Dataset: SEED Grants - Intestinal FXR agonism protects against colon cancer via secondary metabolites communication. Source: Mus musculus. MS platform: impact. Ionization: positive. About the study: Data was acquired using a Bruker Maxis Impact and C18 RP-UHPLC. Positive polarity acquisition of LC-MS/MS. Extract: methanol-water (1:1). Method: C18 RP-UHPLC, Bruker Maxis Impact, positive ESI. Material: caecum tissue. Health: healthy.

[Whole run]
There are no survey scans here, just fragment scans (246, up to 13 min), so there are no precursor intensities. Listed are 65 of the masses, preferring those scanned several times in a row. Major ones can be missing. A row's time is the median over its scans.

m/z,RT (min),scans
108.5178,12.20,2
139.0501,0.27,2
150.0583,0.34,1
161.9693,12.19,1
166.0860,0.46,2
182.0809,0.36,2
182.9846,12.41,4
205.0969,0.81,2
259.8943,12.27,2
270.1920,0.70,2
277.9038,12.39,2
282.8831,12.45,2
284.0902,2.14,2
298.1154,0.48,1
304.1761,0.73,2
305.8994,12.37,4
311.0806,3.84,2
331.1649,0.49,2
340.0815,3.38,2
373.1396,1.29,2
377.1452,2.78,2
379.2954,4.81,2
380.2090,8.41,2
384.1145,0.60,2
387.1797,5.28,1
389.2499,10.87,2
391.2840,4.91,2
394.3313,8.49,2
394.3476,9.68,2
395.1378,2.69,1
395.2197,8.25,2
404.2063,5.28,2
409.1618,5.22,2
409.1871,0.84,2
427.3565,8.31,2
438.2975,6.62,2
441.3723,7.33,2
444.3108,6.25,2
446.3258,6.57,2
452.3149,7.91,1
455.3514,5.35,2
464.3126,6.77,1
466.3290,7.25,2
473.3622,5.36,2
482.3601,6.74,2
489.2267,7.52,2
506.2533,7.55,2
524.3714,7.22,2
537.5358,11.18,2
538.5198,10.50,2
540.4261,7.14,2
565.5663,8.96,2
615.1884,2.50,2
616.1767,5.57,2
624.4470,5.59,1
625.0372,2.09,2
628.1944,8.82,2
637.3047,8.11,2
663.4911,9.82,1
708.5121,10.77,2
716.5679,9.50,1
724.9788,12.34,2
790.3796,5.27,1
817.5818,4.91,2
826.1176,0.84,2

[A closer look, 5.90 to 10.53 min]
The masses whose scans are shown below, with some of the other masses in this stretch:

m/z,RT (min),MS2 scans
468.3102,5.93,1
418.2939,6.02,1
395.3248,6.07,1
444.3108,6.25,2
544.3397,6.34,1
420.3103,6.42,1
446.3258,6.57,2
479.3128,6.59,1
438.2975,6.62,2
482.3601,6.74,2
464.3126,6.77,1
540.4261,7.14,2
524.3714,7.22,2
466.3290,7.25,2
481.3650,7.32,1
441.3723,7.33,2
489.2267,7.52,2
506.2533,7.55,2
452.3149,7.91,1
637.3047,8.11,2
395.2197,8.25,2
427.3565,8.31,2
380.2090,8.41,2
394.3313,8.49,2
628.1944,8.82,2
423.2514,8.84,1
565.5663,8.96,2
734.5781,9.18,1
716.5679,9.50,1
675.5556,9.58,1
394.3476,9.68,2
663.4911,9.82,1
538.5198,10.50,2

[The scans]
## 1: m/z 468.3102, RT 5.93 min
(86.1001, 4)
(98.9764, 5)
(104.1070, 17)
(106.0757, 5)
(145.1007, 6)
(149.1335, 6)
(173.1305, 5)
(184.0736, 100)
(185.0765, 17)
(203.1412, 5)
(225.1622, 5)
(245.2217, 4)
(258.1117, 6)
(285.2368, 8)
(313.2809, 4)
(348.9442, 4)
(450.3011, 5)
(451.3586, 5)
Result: Low-mass fragments fit 145.1007 C11H13+, 104.1070 C5H14NO+. No formula scored well. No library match.

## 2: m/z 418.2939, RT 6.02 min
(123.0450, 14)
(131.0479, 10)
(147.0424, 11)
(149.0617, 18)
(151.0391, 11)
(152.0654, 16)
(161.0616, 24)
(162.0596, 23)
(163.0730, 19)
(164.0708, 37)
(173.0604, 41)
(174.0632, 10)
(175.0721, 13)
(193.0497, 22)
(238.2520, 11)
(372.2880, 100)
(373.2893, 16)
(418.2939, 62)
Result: Ion formula probably C25H40NO4+. This scan alone may not settle the call. (p = 0.89).
Annotated peaks: 151.0391: C8H7O3+; 164.0708: C9H10NO2+; 173.0604: C11H9O2+; 193.0497: C10H9O4+; 238.2520: C16H32N+ (loss of C9H8O4); 372.2880: C24H38NO2+ (loss of CH2O2); 418.2939: C25H40NO4+ (precursor)

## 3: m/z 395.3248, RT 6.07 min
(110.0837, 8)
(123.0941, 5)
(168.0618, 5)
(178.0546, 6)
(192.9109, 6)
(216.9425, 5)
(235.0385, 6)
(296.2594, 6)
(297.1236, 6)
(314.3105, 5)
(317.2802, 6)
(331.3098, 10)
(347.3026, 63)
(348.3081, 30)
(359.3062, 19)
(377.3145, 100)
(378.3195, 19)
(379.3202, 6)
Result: Ion formula probably C23H43N2O3+. This scan alone may not settle the call. (p = 0.79).
Annotated peaks: 317.2802: C17H37N2O3+ (loss of C6H6); 331.3098: C22H39N2+ (loss of CH2O2 + H2O); 359.3062: C23H39N2O+ (loss of 2 H2O); 377.3145: C23H41N2O2+ (loss of H2O)

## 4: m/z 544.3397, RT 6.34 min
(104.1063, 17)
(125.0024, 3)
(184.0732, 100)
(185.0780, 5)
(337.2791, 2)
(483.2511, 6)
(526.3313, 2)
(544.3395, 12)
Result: Level 3: LPC 20:4 | C28H50NO7P | [M+H]+.
Annotated peaks: 104.1063: C5H14NO+; 184.0732: C5H15NO4P+; 544.3395: C28H51NO7P+ (precursor)

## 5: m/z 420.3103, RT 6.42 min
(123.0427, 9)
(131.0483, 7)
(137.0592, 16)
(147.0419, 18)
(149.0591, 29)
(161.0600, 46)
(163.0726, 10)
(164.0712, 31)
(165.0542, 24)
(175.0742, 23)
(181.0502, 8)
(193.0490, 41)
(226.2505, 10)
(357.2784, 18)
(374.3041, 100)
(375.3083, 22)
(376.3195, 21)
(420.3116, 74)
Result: C25H42NO4+; most likely C25H41NO4 as [M+H]+. No structure assigned. (p = 0.95).
Structure candidates for C25H41NO4 [M+H]+, most likely first: 16% CCCCCCCCCCCCCCCC1NC(C(=O)O)Cc2cc(O)c(O)cc21 (in silico); 84% something else
Annotated peaks: 131.0483: C9H7O+; 137.0592: C8H9O2+; 149.0591: C9H9O2+; 161.0600: C10H9O2+; 164.0712: C9H10NO2+; 165.0542: C9H9O3+; 175.0742: C11H11O2+; 181.0502: C9H9O4+; 193.0490: C10H9O4+; 357.2784: C24H37O2+ (loss of CH5NO2); 374.3041: C24H40NO2+ (loss of CH2O2); 376.3195: C24H42NO2+ (loss of CO2); 420.3116: C25H42NO4+ (precursor)

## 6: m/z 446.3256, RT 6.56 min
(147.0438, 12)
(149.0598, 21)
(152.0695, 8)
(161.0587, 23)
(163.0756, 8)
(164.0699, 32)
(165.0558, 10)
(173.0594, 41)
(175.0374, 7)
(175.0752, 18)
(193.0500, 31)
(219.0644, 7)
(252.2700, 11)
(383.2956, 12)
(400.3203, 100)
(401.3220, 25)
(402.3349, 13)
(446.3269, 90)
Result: Ion formula C27H44NO4+; adduct and structure open. (p = 0.97).
Annotated peaks: 147.0438: C9H7O2+; 149.0598: C9H9O2+; 152.0695: C8H10NO2+; 161.0587: C10H9O2+; 163.0756: C10H11O2+; 164.0699: C9H10NO2+; 173.0594: C11H9O2+; 175.0752: C11H11O2+; 193.0500: C10H9O4+; 219.0644: C12H11O4+; 400.3203: C26H42NO2+ (loss of CH2O2); 402.3349: C26H44NO2+ (loss of CO2); 446.3269: C27H44NO4+ (precursor)

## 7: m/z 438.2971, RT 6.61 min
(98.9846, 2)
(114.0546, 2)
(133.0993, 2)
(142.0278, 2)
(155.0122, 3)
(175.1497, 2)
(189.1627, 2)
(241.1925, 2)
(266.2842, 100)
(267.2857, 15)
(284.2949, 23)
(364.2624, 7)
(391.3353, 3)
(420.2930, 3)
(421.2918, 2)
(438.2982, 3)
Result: C21H45NO6P+; most likely C21H44NO6P as [M+H]+. No structure assigned. (p = 0.94). Likely class: Glycerophospholipids.
Annotated peaks: 266.2842: C18H36N+ (loss of C3H9O6P); 284.2949: C18H38NO+ (loss of C3H7O5P); 438.2982: C21H45NO6P+ (precursor)

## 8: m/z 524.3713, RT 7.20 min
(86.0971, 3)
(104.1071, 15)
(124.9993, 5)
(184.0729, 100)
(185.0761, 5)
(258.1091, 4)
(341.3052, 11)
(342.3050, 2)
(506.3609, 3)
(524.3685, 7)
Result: LPC 18:0, C26H54NO7P, [M+H]+; lysophosphatidylcholine by its class-specific fragments.
Annotated peaks: 104.1071: C5H14NO+; 124.9993: C2H6O4P+; 184.0729: C5H15NO4P+; 341.3052: C21H41O3+ (loss of C5H14NO4P); 524.3685: C26H55NO7P+ (precursor)

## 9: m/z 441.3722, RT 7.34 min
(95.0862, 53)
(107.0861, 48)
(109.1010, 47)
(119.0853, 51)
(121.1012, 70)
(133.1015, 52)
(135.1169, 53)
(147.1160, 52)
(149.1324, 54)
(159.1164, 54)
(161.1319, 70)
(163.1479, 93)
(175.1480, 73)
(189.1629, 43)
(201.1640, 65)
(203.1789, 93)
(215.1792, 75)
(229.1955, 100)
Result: [M+H]+ of Soyaspongenol C (C30H48O2); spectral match. CC1(C)C=CC2(C)CCC3(C)C(=CCC4C5(C)CCC(O)C(C)(CO)C5CCC43C)C2C1 Stereochemistry is not determined. Class: Lipids and lipid-like molecules > Prenol lipids.
Annotated peaks: 95.0862: C7H11+; 107.0861: C8H11+; 109.1010: C8H13+; 119.0853: C9H11+; 121.1012: C9H13+; 133.1015: C10H13+; 135.1169: C10H15+; 147.1160: C11H15+; 149.1324: C11H17+; 159.1164: C12H15+; 161.1319: C12H17+; 163.1479: C12H19+; 175.1480: C13H19+; 189.1629: C14H21+; 201.1640: C15H21+; 203.1789: C15H23+; 215.1792: C16H23+; 229.1955: C17H25+

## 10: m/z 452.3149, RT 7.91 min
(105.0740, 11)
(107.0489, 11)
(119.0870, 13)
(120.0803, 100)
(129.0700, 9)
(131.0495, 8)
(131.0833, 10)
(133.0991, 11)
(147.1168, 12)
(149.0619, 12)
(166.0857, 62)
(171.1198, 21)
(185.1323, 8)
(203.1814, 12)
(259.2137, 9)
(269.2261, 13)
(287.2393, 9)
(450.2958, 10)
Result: C29H42NO3+; most likely C29H41NO3 as [M+H]+. No structure assigned. (p = 0.94). Likely class: Carboxylic acids and derivatives.
Annotated peaks: 107.0489: C7H7O+; 120.0803: C8H10N+; 129.0700: C10H9+; 131.0495: C9H7O+; 147.1168: C11H15+; 166.0857: C9H12NO2+; 185.1323: C14H17+; 269.2261: C20H29+ (loss of C9H13NO3)

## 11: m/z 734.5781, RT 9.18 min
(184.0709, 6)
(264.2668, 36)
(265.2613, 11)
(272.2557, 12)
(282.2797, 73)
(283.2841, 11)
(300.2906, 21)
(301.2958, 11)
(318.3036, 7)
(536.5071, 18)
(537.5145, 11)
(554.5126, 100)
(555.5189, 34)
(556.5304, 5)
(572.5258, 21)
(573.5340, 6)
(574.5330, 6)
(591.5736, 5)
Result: C40H80NO10+; most likely C40H79NO10 as [M+H]+. No structure assigned. (p = 0.97). Likely class: Sphingolipids.
Annotated peaks: 282.2797: C18H36NO+; 554.5126: C34H68NO4+ (loss of C6H12O6); 556.5304: C34H70NO4+ (loss of C6H10O6); 572.5258: C34H70NO5+ (loss of C6H10O5)

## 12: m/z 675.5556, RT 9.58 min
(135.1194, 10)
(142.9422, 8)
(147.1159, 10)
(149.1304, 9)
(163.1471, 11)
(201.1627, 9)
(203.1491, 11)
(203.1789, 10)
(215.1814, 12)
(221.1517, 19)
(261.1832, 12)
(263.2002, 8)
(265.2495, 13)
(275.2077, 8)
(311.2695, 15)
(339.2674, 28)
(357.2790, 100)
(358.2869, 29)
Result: Ion formula C42H75O6+; adduct and structure open. (p = 0.90).
Annotated peaks: 147.1159: C11H15+; 163.1471: C12H19+; 201.1627: C15H21+; 203.1789: C15H23+; 263.2002: C17H27O2+; 339.2674: C24H35O+; 357.2790: C24H37O2+; 358.2869: C24H38O2+•

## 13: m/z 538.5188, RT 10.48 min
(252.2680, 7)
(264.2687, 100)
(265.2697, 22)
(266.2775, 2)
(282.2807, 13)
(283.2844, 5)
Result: Cer 18:1;O2/16:0, C34H67NO3, [M+H]+ (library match). Double-bond positions are not determined. (ceramide).
Annotated peaks: 252.2680: C17H34N+; 264.2687: C18H34N+

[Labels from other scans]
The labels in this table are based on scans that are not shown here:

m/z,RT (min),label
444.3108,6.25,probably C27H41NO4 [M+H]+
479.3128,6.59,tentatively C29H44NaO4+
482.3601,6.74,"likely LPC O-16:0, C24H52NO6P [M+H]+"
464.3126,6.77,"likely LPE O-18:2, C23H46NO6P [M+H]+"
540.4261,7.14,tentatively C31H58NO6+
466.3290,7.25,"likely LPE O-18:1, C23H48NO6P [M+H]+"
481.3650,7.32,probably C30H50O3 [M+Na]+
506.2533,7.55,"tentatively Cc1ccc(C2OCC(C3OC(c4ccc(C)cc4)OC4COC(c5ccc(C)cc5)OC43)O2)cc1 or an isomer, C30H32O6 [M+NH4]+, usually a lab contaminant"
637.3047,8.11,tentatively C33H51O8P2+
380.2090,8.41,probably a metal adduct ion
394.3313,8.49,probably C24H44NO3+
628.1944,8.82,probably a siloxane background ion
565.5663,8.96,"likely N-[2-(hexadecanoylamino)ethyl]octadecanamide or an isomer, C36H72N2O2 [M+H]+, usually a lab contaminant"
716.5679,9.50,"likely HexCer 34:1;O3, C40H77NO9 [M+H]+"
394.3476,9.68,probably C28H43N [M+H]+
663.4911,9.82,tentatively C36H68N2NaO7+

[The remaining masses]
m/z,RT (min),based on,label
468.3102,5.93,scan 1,no label
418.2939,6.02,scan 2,tentatively C25H40NO4+
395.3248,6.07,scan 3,tentatively C23H43N2O3+
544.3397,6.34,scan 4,"LPC 20:4, C28H50NO7P [M+H]+"
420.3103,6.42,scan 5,probably C25H41NO4 [M+H]+
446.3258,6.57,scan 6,C27H44NO4+
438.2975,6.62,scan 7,probably C21H44NO6P [M+H]+
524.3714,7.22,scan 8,"LPC 18:0, C26H54NO7P [M+H]+"
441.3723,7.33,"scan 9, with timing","putatively Soyaspongenol C, C30H48O2 [M+H]+, though it may just be [M+H-H2O]+ of the molecule that gives 481.3650 (C30H50O3)"
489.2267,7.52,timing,"probably [M+H]+ of the molecule that gives 506.2533 (C30H32O6), usually a lab contaminant"
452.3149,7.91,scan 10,probably C29H41NO3 [M+H]+
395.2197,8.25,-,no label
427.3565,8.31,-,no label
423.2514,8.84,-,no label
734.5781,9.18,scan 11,probably C40H79NO10 [M+H]+
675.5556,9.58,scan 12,C42H75O6+
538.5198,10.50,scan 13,"putatively Cer 18:1;O2/16:0, C34H67NO3 [M+H]+"

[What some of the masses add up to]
- At 7.55 min, 2 masses probably come from one molecule, tentatively Cc1ccc(C2OCC(C3OC(c4ccc(C)cc4)OC4COC(c5ccc(C)cc5)OC43)O2)cc1 or an isomer (C30H32O6), usually a lab contaminant: 506.2533 [M+NH4]+ and 489.2267 [M+H]+.